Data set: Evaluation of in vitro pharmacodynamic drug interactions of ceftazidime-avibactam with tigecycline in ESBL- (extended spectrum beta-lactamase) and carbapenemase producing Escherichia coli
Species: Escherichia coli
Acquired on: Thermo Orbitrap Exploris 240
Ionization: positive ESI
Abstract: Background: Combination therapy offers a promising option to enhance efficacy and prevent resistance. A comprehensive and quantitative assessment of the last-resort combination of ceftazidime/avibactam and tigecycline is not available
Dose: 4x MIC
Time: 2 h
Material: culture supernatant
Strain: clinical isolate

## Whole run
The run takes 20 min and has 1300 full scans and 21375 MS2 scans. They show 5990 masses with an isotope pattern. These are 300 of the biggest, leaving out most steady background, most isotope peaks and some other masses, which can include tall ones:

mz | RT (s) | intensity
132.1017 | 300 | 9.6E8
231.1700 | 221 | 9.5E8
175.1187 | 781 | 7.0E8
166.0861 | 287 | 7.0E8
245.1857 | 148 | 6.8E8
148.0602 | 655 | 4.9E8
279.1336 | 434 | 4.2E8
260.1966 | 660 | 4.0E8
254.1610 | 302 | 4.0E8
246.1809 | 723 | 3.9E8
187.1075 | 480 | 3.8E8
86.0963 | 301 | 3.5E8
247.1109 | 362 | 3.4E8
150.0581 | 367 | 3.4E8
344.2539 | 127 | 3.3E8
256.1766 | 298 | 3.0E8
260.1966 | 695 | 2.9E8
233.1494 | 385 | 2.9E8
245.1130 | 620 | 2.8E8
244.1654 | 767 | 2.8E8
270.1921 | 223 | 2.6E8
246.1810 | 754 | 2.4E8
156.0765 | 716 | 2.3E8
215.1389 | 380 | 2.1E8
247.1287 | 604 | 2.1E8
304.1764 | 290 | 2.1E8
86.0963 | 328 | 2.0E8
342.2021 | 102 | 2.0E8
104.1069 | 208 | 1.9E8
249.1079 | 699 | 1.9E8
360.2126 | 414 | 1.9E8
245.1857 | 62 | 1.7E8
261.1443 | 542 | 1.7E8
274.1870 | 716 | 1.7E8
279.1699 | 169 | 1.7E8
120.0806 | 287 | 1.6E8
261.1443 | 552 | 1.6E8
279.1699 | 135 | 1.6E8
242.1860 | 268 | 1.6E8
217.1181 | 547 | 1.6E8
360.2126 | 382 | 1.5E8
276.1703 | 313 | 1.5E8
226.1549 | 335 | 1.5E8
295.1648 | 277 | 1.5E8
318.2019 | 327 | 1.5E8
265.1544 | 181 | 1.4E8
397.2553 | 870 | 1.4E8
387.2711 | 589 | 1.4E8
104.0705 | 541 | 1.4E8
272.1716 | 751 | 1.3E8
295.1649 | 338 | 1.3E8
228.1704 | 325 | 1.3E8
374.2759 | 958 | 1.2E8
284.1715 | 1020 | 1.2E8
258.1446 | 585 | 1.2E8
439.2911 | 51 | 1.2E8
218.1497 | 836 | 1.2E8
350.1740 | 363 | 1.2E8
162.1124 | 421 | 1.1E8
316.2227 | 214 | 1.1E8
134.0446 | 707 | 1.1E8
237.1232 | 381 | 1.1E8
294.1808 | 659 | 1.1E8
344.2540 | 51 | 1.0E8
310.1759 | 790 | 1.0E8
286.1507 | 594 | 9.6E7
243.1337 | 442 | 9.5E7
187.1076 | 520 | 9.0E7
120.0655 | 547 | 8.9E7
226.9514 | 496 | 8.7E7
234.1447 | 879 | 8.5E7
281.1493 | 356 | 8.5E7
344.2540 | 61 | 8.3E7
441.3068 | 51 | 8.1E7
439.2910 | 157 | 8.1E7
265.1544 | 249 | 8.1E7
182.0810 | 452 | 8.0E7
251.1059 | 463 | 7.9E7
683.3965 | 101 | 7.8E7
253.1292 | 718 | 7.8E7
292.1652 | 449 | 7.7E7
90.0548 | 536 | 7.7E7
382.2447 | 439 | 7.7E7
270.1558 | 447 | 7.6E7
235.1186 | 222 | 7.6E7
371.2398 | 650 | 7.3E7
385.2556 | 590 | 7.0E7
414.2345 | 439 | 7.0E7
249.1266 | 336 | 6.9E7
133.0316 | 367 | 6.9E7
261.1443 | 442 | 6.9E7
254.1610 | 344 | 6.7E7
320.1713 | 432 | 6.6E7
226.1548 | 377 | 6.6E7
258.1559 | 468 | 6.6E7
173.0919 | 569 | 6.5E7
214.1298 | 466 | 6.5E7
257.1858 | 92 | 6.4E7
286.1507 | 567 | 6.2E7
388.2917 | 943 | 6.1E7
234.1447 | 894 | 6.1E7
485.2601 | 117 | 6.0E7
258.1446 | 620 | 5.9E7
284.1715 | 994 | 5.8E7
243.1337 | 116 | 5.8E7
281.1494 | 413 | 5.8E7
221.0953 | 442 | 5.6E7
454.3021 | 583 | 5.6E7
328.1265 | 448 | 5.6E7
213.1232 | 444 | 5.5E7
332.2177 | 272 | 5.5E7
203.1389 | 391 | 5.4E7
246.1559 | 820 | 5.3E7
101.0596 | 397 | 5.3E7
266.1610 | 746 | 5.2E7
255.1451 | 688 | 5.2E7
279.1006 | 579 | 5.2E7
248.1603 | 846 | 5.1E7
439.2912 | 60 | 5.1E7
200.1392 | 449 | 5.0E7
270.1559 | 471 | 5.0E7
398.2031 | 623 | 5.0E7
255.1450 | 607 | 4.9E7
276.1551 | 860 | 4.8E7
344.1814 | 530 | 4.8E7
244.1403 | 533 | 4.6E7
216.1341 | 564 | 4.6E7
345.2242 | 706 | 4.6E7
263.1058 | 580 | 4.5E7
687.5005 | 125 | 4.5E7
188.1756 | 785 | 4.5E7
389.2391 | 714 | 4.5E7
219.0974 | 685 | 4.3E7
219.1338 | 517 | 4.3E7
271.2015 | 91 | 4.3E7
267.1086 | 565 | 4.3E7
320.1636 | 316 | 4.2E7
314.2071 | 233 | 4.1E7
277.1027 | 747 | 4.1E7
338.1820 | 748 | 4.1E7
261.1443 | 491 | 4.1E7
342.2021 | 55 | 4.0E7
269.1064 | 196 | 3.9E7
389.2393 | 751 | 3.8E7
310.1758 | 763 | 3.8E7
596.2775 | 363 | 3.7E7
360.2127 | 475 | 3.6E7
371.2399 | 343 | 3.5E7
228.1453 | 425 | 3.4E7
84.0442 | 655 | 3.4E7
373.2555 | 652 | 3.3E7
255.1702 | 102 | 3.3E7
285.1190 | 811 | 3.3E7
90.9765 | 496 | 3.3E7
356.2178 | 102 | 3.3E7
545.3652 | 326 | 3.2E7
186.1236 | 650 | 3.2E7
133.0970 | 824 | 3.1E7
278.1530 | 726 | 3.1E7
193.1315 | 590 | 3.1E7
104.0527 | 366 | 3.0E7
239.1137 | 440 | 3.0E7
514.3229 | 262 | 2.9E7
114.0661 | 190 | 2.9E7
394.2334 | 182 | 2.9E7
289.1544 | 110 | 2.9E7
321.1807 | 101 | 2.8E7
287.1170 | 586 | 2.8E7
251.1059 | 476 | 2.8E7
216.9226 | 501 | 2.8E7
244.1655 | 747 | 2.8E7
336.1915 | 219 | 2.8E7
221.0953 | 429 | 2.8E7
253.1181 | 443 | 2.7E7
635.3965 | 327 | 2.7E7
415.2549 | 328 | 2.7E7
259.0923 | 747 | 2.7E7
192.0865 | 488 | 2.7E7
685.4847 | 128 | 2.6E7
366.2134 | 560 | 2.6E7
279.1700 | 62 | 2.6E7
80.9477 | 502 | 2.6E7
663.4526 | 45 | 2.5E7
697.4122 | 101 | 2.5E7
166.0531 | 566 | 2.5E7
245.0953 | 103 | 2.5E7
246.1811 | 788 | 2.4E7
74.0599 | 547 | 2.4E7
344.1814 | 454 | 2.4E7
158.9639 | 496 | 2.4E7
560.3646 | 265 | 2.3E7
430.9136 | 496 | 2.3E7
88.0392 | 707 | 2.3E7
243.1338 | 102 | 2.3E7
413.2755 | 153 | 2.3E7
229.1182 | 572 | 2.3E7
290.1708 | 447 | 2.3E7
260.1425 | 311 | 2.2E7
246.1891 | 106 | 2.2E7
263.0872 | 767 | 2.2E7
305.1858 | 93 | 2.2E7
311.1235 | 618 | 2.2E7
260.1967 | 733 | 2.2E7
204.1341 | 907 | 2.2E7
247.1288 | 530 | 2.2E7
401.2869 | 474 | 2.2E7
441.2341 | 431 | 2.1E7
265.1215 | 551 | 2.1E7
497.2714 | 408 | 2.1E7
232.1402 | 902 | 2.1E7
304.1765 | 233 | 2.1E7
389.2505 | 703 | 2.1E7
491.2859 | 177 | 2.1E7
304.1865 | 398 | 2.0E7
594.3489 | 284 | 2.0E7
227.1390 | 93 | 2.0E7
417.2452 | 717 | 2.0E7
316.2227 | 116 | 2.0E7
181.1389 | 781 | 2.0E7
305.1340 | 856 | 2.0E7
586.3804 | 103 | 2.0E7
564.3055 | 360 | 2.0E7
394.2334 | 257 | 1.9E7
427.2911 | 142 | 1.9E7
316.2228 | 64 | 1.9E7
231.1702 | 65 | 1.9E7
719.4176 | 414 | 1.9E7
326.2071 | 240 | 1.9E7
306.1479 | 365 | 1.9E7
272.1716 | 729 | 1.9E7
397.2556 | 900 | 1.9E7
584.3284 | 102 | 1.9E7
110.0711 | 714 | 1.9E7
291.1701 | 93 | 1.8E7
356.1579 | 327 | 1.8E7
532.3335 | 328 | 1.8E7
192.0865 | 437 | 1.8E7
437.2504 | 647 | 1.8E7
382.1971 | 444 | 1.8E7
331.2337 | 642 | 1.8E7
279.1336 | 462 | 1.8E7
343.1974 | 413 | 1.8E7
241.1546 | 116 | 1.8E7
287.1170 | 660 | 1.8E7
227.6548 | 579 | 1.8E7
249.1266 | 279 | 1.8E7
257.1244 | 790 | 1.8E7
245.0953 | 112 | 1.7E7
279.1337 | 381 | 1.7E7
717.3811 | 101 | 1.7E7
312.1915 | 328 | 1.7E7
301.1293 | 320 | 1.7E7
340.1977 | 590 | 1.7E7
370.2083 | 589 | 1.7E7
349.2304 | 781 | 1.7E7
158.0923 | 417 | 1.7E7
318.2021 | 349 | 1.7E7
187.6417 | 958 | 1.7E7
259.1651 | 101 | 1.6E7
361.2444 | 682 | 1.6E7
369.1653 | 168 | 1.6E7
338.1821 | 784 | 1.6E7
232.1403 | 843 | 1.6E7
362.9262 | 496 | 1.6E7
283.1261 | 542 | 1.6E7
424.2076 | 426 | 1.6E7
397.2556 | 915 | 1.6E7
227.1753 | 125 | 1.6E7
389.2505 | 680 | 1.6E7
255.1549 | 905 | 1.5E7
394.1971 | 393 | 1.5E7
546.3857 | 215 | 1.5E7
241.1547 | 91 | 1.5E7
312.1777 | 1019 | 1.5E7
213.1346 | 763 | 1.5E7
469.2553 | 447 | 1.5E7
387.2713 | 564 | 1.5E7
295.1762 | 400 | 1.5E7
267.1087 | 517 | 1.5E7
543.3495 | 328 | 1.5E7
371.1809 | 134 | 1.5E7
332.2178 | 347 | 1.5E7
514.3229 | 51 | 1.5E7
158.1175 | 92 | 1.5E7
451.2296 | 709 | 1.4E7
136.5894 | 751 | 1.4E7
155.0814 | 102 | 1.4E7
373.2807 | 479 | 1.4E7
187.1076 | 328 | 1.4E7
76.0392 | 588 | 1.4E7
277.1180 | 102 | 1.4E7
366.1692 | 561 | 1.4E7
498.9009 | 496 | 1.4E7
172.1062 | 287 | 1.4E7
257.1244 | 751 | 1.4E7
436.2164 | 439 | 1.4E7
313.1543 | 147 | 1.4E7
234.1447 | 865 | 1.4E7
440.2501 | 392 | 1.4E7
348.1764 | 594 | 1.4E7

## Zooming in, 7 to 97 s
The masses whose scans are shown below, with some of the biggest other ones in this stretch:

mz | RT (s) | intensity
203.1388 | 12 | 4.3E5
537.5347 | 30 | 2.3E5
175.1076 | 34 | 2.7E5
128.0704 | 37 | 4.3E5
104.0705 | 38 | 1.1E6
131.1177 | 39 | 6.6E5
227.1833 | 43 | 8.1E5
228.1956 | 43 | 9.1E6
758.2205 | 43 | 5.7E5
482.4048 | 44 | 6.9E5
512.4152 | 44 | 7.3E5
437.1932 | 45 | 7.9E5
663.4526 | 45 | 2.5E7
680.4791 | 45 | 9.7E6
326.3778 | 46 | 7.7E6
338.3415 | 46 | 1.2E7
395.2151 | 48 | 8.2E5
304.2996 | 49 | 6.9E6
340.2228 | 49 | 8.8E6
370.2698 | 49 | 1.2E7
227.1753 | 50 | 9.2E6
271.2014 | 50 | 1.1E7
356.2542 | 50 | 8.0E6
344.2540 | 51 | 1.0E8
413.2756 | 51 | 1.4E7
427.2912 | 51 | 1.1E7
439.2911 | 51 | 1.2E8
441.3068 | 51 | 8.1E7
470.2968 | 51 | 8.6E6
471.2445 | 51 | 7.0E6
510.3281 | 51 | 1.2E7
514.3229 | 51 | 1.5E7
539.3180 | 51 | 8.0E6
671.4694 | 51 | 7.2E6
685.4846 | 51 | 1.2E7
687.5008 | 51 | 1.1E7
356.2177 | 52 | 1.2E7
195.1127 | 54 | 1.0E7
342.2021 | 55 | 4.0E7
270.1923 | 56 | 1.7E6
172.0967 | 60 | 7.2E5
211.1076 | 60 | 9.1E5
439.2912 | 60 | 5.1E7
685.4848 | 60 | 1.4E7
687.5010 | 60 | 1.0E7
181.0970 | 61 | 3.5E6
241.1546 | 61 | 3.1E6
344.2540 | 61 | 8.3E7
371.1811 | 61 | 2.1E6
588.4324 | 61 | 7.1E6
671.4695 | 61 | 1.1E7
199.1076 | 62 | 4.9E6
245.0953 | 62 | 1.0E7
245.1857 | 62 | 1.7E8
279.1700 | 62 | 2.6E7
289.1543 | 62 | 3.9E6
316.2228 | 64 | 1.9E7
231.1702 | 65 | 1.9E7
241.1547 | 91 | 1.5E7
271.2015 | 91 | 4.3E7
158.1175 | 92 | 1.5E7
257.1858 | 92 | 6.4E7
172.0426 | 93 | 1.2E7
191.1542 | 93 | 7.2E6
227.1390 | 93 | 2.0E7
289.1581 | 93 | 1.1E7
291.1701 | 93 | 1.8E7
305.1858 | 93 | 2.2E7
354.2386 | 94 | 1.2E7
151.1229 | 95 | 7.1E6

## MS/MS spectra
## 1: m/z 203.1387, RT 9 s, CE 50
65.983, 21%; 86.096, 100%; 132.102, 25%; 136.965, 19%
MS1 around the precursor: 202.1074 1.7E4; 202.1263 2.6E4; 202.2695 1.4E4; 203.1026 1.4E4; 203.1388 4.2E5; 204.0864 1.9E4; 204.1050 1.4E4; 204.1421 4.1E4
C9H19N2O3+; most likely C9H18N2O3 as [M+H]+. No structure assigned. Likely class: Carboxylic acids and derivatives.
Peak formulas, by exact mass: 132.102: C6H14NO2+ (C3H5NO lost) | 86.096: C5H12N+

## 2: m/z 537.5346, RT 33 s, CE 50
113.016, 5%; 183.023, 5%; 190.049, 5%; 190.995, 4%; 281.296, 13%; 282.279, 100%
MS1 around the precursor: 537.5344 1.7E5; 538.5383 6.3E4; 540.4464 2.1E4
Ion formula C34H69N2O2+; adduct and structure open. Likely class: Fatty Acyls.
Peak formulas, by exact mass: 282.279: C18H36NO+ | 281.296: C18H37N2+

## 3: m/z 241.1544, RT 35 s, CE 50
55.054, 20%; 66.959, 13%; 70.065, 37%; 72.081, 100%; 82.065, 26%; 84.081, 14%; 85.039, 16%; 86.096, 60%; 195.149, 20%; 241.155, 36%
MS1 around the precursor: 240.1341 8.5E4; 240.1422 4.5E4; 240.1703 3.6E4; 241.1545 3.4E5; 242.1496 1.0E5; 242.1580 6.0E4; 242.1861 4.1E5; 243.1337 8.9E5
Ion formula C12H21N2O3+; adduct and structure open. Likely class: Carboxylic acids and derivatives.
Peak formulas, by exact mass: 241.155: C12H21N2O3+ precursor | 195.149: C11H19N2O+ (CH2O2 lost) | 86.096: C5H12N+ | 85.039: C3H5N2O+ | 84.081: C5H10N+ | 82.065: C5H8N+ | 72.081: C4H10N+ | 70.065: C4H8N+ | 55.054: C4H7+

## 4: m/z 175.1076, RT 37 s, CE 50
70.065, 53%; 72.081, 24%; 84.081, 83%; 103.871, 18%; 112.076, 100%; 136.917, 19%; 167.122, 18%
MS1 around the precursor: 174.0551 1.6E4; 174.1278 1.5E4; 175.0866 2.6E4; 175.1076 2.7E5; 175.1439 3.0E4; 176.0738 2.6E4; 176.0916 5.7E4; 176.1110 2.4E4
Ion formula C7H15N2O3+; adduct and structure open. Likely class: Carboxylic acids and derivatives.
Peak formulas, by exact mass: 112.076: C6H10NO+ (CH5NO2 lost) | 84.081: C5H10N+ (C2H5NO3 lost) | 72.081: C4H10N+ | 70.065: C4H8N+
Structure candidates for C7H14N2O3 [M+H]+, most likely first: 14% N-epsilon-Formyl-L-lysine, NC(CCCCNC=O)C(=O)O | 86% none of these

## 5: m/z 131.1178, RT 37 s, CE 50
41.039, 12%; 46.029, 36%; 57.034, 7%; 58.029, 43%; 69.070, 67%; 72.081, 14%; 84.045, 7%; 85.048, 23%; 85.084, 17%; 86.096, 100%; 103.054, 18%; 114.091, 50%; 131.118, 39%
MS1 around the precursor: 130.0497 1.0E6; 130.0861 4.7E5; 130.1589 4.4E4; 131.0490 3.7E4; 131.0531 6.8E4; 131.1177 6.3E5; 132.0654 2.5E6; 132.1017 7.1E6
C6H15N2O+; most likely C6H14N2O as [M+H]+. No structure assigned. Likely class: Carboxylic acids and derivatives.
Peak formulas, by exact mass: 131.118: C6H15N2O+ precursor | 114.091: C6H12NO+ (NH3 lost) | 86.096: C5H12N+ (CH3NO lost) | 72.081: C4H10N+ (C2H5NO lost) | 69.070: C5H9+ (CH6N2O lost) | 58.029: C2H4NO+ (C4H11N lost) | 57.034: C3H5O+ (C3H10N2 lost) | 46.029: CH4NO+ (C5H11N lost) | 41.039: C3H5+ (C3H10N2O lost)
Structure candidates for C6H14N2O [M+H]+, most likely first: 45% N-(5-aminopentyl)formamide, NCCCCCNC=O | 55% none of these

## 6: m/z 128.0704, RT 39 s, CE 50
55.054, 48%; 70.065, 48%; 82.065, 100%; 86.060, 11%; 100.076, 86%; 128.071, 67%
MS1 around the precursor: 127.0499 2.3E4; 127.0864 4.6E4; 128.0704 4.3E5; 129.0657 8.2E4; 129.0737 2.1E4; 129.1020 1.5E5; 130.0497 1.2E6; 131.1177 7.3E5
C6H10NO2+; most likely C6H9NO2 as [M+H]+. No structure assigned.
Peak formulas, by exact mass: 128.071: C6H10NO2+ precursor | 100.076: C5H10NO+ (CO lost) | 86.060: C4H8NO+ (C2H2O lost) | 82.065: C5H8N+ (CH2O2 lost) | 70.065: C4H8N+ (C2H2O2 lost) | 55.054: C4H7+ (C2H3NO2 lost)

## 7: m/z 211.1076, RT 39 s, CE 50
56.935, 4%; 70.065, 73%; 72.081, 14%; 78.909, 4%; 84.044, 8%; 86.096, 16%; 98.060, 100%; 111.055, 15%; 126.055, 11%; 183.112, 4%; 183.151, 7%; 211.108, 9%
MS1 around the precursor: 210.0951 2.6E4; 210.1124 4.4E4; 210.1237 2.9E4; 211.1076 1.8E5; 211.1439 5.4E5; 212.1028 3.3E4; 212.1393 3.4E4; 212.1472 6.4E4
Ion formula C10H15N2O3+; adduct and structure open.
Peak formulas, by exact mass: 211.108: C10H15N2O3+ precursor | 183.112: C9H15N2O2+ (CO lost) | 126.055: C6H8NO2+ (C4H7NO lost) | 111.055: C5H7N2O+ | 98.060: C5H8NO+ | 86.096: C5H12N+ | 84.044: C4H6NO+ | 72.081: C4H10N+ | 70.065: C4H8N+
Structure candidates for C10H14N2O3 [M+H]+, most likely first: 10% Cyclic-Pro-hyp, O=C1C2CC(O)CN2C(=O)C2CCCN12 | 90% none of these

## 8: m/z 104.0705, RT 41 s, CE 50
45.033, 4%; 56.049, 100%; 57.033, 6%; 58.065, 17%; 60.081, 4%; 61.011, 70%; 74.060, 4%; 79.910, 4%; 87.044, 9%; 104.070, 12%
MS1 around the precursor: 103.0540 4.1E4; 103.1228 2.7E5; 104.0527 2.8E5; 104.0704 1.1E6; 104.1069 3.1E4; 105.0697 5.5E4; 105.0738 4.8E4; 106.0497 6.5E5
Ion formula C4H10NO2+; adduct and structure open.
Peak formulas, by exact mass: 104.070: C4H10NO2+ precursor | 87.044: C4H7O2+ (NH3 lost) | 74.060: C3H8NO+ (CH2O lost) | 60.081: C3H10N+ (CO2 lost) | 58.065: C3H8N+ (CH2O2 lost) | 57.033: C3H5O+ (CH5NO lost) | 56.049: C3H6N+ (CH4O2 lost)

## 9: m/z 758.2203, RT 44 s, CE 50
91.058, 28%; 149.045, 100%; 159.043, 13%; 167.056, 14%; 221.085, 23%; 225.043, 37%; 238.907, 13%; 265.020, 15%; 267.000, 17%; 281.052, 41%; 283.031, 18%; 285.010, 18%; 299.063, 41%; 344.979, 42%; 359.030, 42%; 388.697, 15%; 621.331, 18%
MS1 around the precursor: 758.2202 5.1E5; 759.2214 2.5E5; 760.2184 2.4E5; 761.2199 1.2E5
Small ions: 167.056 C6H7N4O2+, 149.045 C5H9O5+. No formula scored well. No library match.

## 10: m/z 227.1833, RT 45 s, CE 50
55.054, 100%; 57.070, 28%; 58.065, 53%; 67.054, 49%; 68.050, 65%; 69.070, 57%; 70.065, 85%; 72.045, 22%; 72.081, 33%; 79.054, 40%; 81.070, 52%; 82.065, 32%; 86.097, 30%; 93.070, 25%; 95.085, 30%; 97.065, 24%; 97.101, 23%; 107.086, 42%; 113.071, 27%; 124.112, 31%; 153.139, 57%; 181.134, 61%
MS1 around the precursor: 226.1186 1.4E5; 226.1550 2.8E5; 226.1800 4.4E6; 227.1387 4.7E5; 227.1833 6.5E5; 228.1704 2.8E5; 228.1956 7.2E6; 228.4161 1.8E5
Ion formula C13H24NO2+; adduct and structure open. The selected precursor is its M+1 isotope peak. The spectrum may be mixed.

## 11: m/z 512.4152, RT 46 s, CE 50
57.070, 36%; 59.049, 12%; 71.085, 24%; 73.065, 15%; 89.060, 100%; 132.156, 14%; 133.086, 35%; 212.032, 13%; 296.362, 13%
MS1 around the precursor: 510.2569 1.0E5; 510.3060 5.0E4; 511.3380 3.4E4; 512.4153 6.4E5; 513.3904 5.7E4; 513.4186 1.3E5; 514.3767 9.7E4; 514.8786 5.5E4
[M+NH4]+ of C26H54O8; probably Dodecylheptaglycol, CCCCCCCCCCCCOCCOCCOCCOCCOCCOCCOCCO or a near isomer. Likely class: Organooxygen compounds.
Peak formulas, by exact mass: 133.086: C6H13O3+ | 89.060: C4H9O2+ | 73.065: C4H9O+ | 71.085: C5H11+ | 59.049: C3H7O+ | 57.070: C4H9+

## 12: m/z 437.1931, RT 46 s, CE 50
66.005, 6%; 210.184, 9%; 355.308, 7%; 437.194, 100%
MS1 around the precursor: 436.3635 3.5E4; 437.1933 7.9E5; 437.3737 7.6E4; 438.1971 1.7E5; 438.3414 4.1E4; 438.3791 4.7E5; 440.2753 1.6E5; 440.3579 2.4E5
Ion formula probably C24H30NaO6+. Another ion of the same compound would help confirm this.

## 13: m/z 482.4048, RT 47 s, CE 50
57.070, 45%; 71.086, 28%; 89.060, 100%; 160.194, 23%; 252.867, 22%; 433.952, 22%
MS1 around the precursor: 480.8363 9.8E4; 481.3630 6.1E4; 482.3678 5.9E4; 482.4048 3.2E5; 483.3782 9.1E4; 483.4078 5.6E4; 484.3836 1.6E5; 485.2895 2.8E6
C25H56NO7+; most likely C25H52O7 as [M+NH4]+. No structure assigned. Likely class: Organooxygen compounds. A better scan would help confirm this.
Peak formulas, by exact mass: 71.086: C5H11+ | 57.070: C4H9+
Structure candidates for C25H52O7 [M+NH4]+, most likely first: 43% CCCCCCCCCCCCCOCCOCCOCCOCCOCCOCCO | 57% none of these

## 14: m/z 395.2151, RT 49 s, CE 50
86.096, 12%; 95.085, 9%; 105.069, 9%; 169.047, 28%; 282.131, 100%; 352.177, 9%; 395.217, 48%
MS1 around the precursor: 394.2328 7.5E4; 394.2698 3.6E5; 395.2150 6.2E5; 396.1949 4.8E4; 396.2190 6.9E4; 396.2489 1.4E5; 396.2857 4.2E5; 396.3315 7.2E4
C18H32N2NaO6+; most likely C18H32N2O6 as [M+Na]+. No structure assigned. Likely class: Carboxylic acids and derivatives. Another ion of the same compound would help confirm this.
Peak formulas, by exact mass: 395.217: C18H32N2NaO6+ precursor | 282.131: C12H21NNaO5+ | 169.047: C6H10NaO4+ | 105.069: C8H9+ | 95.085: C7H11+ | 86.096: C5H12N+

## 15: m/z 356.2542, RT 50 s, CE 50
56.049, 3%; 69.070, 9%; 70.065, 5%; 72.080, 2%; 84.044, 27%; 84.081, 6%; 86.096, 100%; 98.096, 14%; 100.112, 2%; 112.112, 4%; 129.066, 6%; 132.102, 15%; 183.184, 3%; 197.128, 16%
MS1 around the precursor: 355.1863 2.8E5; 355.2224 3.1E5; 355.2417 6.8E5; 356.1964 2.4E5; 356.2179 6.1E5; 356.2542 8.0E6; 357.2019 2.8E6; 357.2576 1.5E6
Ion formula probably C18H34N3O4+.
Peak formulas, by exact mass: 197.128: C10H17N2O2+ | 132.102: C6H14NO2+ | 129.066: C5H9N2O2+ | 98.096: C6H12N+ | 86.096: C5H12N+ | 84.081: C5H10N+ | 84.044: C4H6NO+ | 70.065: C4H8N+ | 69.070: C5H9+

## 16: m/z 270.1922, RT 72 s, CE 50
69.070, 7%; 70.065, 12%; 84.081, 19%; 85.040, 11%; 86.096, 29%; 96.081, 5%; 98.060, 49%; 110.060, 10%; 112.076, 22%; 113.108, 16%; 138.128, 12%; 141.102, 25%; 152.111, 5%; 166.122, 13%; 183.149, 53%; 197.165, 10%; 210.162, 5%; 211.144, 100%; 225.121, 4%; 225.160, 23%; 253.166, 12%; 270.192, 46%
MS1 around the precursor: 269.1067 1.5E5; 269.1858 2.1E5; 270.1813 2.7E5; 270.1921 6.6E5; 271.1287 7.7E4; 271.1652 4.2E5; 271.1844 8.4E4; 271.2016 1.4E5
C12H24N5O2+; most likely C12H23N5O2 as [M+H]+. No structure assigned. Likely class: Carboxylic acids and derivatives.
Peak formulas, by exact mass: 270.192: C12H24N5O2+ precursor | 253.166: C12H21N4O2+ (NH3 lost) | 211.144: C11H19N2O2+ (CH5N3 lost) | 197.165: C11H21N2O+ (CH3N3O lost) | 183.149: C10H19N2O+ (C2H5N3O lost) | 166.122: C10H16NO+ | 141.102: C7H13N2O+ | 138.128: C9H16N+ | 113.108: C6H13N2+ | 112.076: C6H10NO+ | 110.060: C6H8NO+ | 98.060: C5H8NO+ | 96.081: C6H10N+ | 86.096: C5H12N+ | 85.040: C3H5N2O+ | 84.081: C5H10N+ | 70.065: C4H8N+ | 69.070: C5H9+
Structure candidates for C12H23N5O2 [M+H]+, most likely first: 44% cyclo(L-Leu-Arg), CC(C)CC1NC(=O)C(CCCNC(=N)N)NC1=O | 7% CCC(C)C1NC(=O)C(CCCNC(=N)N)NC1=O (in silico) | 49% none of these

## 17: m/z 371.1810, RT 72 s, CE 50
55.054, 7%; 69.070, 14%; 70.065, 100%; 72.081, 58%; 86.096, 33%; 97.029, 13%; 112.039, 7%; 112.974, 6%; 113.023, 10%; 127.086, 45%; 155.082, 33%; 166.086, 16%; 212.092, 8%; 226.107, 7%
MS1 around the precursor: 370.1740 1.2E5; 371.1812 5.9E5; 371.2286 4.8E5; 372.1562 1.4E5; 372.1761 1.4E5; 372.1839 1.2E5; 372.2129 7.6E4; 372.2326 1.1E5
Ion formula probably C17H27N2O7+.
Peak formulas, by exact mass: 226.107: C11H16NO4+ | 212.092: C10H14NO4+ | 166.086: C9H12NO2+ | 155.082: C7H11N2O2+ | 127.086: C6H11N2O+ | 113.023: C5H5O3+ | 112.039: C5H6NO2+ | 97.029: C5H5O2+ | 86.096: C5H12N+ | 72.081: C4H10N+ | 70.065: C4H8N+ | 69.070: C5H9+ | 55.054: C4H7+

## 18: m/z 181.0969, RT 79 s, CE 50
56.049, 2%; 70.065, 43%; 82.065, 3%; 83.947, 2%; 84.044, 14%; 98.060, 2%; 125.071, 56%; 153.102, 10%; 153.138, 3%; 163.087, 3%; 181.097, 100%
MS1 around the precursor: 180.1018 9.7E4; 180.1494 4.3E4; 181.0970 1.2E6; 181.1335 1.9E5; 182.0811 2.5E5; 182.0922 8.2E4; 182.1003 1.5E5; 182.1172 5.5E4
Ion formula C9H13N2O2+; adduct and structure open.
Peak formulas, by exact mass: 181.097: C9H13N2O2+ precursor | 163.087: C9H11N2O+ (H2O lost) | 153.102: C8H13N2O+ (CO lost) | 125.071: C6H9N2O+ (C3H4O lost) | 84.044: C4H6NO+ (C5H7NO lost) | 82.065: C5H8N+ (C4H5NO2 lost) | 70.065: C4H8N+ | 56.049: C3H6N+

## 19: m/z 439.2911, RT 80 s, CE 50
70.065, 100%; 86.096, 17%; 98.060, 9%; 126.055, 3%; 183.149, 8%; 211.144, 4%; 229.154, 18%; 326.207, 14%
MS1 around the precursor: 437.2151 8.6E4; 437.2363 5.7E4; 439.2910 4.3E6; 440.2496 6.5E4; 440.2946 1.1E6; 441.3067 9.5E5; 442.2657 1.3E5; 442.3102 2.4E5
C22H39N4O5+; most likely C22H38N4O5 as [M+H]+. No structure assigned. Likely class: Polypeptides.
Peak formulas, by exact mass: 326.207: C16H28N3O4+ | 229.154: C11H21N2O3+ | 183.149: C10H19N2O+ | 98.060: C5H8NO+ | 86.096: C5H12N+ | 70.065: C4H8N+
Structure candidates for C22H38N4O5 [M+H]+, most likely first: 4% CC(C)CC(N)C(=O)N1CCCC1C(=O)N1CCCC1C(=O)NC(CC(C)C)C(=O)O | 4% CCC(C)C(NC(=O)C1CCCN1C(=O)C1CCCN1C(=O)C(N)CC(C)C)C(=O)O (in silico) | 3% CCC(C)C(N)C(=O)N1CCCC1C(=O)N1CCCC1C(=O)NC(C(=O)O)C(C)CC (in silico) | 3% CCC(C)C(N)C(=O)N1CCCC1C(=O)N1CCCC1C(=O)NC(CC(C)C)C(=O)O (in silico) | 86% none of these

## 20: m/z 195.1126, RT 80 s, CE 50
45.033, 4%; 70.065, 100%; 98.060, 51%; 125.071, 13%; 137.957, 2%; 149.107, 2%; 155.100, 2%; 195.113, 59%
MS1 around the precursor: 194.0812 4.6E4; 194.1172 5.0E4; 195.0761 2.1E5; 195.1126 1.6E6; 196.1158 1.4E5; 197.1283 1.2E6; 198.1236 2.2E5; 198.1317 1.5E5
Ion formula C10H15N2O2+; adduct and structure open.
Peak formulas, by exact mass: 195.113: C10H15N2O2+ precursor | 125.071: C6H9N2O+ (C4H6O lost) | 98.060: C5H8NO+ (C5H7NO lost) | 70.065: C4H8N+ | 45.033: C2H5O+

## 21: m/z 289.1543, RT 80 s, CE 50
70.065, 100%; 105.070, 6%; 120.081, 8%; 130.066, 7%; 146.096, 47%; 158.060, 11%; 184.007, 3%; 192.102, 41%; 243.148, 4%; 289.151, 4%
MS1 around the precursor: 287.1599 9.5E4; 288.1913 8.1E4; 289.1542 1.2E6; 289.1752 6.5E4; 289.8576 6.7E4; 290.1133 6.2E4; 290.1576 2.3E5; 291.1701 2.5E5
C16H21N2O3+; most likely C16H20N2O3 as [M+H]+. No structure assigned. Likely class: Carboxylic acids and derivatives.
Peak formulas, by exact mass: 243.148: C15H19N2O+ (CH2O2 lost) | 192.102: C11H14NO2+ (C5H7NO lost) | 158.060: C10H8NO+ | 146.096: C10H12N+ | 130.066: C9H8N+ | 120.081: C8H10N+ | 105.070: C8H9+ | 70.065: C4H8N+

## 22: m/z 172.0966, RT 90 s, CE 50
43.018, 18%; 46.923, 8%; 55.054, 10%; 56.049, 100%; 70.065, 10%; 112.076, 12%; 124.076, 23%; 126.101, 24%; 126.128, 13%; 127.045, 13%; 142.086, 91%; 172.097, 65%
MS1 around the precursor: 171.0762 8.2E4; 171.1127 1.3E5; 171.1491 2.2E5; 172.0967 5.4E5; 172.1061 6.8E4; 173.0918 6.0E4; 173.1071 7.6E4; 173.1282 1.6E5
Ion formula C8H14NO3+; adduct and structure open.
Peak formulas, by exact mass: 172.097: C8H14NO3+ precursor | 142.086: C7H12NO2+ (CH2O lost) | 124.076: C7H10NO+ (CH4O2 lost) | 112.076: C6H10NO+ (C2H4O2 lost) | 70.065: C4H8N+ | 56.049: C3H6N+ | 55.054: C4H7+ | 43.018: C2H3O+

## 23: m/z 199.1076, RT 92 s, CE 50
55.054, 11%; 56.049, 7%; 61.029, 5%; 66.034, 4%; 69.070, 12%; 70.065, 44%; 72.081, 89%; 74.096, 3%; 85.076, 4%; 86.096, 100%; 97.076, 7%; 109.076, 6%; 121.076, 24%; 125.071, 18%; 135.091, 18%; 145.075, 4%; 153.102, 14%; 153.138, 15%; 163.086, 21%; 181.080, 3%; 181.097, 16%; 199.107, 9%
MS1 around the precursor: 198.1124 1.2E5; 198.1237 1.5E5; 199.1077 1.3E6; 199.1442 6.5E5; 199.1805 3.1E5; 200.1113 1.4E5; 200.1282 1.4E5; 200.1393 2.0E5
C9H15N2O3+; most likely C9H14N2O3 as [M+H]+. No structure assigned.
Peak formulas, by exact mass: 199.107: C9H15N2O3+ precursor | 181.097: C9H13N2O2+ (H2O lost) | 163.086: C9H11N2O+ (2 H2O lost) | 153.102: C8H13N2O+ (CH2O2 lost) | 135.091: C8H11N2+ (CH2O2 + H2O lost) | 125.071: C6H9N2O+ (C3H6O2 lost) | 121.076: C7H9N2+ (C2H6O3 lost) | 109.076: C6H9N2+ (C3H6O3 lost) | 97.076: C5H9N2+ | 86.096: C5H12N+ | 72.081: C4H10N+ | 70.065: C4H8N+ | 69.070: C5H9+ | 66.034: C4H4N+ | 61.029: C2H5O2+ | 56.049: C3H6N+ | 55.054: C4H7+

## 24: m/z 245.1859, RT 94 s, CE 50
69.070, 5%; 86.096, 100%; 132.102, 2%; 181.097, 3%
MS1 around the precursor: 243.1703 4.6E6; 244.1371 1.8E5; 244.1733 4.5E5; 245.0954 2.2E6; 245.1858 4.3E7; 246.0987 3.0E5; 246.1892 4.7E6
[M+H]+ of C12H24N2O3; a weak lead is H-Leu-Ile-OH, CCC(C)C(NC(=O)C(N)CC(C)C)C(=O)O or something close to it. Likely class: Carboxylic acids and derivatives.
Peak formulas, by exact mass: 86.096: C5H12N+ | 69.070: C5H9+

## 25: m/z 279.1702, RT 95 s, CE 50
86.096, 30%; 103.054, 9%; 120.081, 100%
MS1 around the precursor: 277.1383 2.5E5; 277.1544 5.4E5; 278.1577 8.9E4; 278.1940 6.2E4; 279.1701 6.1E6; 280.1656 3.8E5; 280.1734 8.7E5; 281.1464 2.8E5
[M+H]+ of C15H22N2O3; a weak lead is H-Phe-Leu-OH, CC(C)CC(NC(=O)C(N)Cc1ccccc1)C(=O)O or something close to it. Likely class: Carboxylic acids and derivatives.
Peak formulas, by exact mass: 120.081: C8H10N+ | 103.054: C8H7+ | 86.096: C5H12N+

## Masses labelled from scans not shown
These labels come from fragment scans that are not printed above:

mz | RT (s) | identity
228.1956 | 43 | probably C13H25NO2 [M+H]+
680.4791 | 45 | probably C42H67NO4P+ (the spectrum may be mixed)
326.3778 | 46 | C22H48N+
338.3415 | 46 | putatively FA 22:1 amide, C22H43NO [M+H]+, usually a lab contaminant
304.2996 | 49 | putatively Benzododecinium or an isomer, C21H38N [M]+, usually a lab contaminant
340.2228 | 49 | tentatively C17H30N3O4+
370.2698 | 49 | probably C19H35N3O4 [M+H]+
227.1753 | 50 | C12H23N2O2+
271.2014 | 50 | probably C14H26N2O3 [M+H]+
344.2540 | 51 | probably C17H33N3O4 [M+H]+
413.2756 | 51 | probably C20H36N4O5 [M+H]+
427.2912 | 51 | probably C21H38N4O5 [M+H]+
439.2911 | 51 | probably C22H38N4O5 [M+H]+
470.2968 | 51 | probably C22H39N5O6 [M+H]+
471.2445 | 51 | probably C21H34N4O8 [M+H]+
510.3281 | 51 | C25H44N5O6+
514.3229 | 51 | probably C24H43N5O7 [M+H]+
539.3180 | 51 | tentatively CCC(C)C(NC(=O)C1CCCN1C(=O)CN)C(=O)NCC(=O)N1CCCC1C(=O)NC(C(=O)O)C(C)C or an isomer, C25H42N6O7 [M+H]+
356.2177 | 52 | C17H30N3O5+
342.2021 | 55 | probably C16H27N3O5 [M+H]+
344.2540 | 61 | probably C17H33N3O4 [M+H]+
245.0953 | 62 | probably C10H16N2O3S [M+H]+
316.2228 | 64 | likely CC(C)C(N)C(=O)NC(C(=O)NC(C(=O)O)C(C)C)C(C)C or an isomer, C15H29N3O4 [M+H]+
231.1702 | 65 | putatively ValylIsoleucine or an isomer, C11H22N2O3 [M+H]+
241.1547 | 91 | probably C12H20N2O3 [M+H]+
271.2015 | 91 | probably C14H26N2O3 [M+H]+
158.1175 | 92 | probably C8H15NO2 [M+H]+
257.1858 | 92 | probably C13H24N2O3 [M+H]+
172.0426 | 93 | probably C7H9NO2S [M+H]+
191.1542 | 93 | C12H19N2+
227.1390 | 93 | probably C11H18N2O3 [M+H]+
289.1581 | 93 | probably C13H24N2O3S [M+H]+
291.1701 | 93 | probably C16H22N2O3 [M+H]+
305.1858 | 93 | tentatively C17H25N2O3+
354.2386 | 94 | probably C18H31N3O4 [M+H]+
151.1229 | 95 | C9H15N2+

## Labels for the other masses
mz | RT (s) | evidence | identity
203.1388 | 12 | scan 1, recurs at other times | probably C9H18N2O3 [M+H]+ (perhaps background, or a peak's tail)
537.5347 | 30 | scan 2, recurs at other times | C34H69N2O2+ (perhaps background, or a peak's tail)
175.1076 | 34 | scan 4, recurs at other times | C7H15N2O3+ (perhaps background, or a peak's tail)
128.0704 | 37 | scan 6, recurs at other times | probably C6H9NO2 [M+H]+ (perhaps background, or a peak's tail)
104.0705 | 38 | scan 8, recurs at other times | C4H10NO2+ (perhaps background, or a peak's tail)
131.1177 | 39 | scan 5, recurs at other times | probably C6H14N2O [M+H]+ (perhaps background, or a peak's tail)
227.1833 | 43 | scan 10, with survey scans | probably an isotope peak of 226.1800
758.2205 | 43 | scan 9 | not assigned
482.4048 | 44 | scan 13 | probably C25H52O7 [M+NH4]+
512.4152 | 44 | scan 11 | likely Dodecylheptaglycol or an isomer, C26H54O8 [M+NH4]+, usually a lab contaminant
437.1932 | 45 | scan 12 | tentatively C24H30NaO6+
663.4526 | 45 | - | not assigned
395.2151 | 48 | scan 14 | probably C18H32N2O6 [M+Na]+
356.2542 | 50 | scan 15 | tentatively C18H34N3O4+
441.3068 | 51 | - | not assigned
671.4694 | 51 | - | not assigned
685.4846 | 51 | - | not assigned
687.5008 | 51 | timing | probably [2M+H]+ of the molecule that gives 344.2540 (C17H33N3O4)
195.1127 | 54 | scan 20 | C10H15N2O2+
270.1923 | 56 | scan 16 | probably C12H23N5O2 [M+H]+
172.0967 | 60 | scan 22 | C8H14NO3+
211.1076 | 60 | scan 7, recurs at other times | C10H15N2O3+ (perhaps background, or a peak's tail)
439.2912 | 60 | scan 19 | probably C22H38N4O5 [M+H]+
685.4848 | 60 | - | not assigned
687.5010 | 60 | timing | probably [2M+H]+ of the molecule that gives 344.2540 (C17H33N3O4)
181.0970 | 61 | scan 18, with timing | probably [M+H-H2O]+ of the molecule that gives 199.1076 (C9H14N2O3)
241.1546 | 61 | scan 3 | C12H21N2O3+
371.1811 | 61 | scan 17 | tentatively C17H27N2O7+
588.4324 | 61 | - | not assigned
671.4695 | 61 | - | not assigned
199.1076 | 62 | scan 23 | probably C9H14N2O3 [M+H]+
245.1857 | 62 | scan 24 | tentatively H-Leu-Ile-OH or an isomer, C12H24N2O3 [M+H]+
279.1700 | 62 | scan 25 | tentatively H-Phe-Leu-OH or an isomer, C15H22N2O3 [M+H]+
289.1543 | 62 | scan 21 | probably C16H20N2O3 [M+H]+

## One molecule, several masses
- At 51 s, 2 masses probably come from one molecule, C17H33N3O4: 344.2540 [M+H]+ and 687.5008 [2M+H]+.
- At 61 s, 2 masses probably come from one molecule, C17H33N3O4: 344.2540 [M+H]+ and 687.5010 [2M+H]+.
- At 62 s, 2 masses probably come from one molecule, C9H14N2O3: 199.1076 [M+H]+ and 181.0970 [M+H-H2O]+.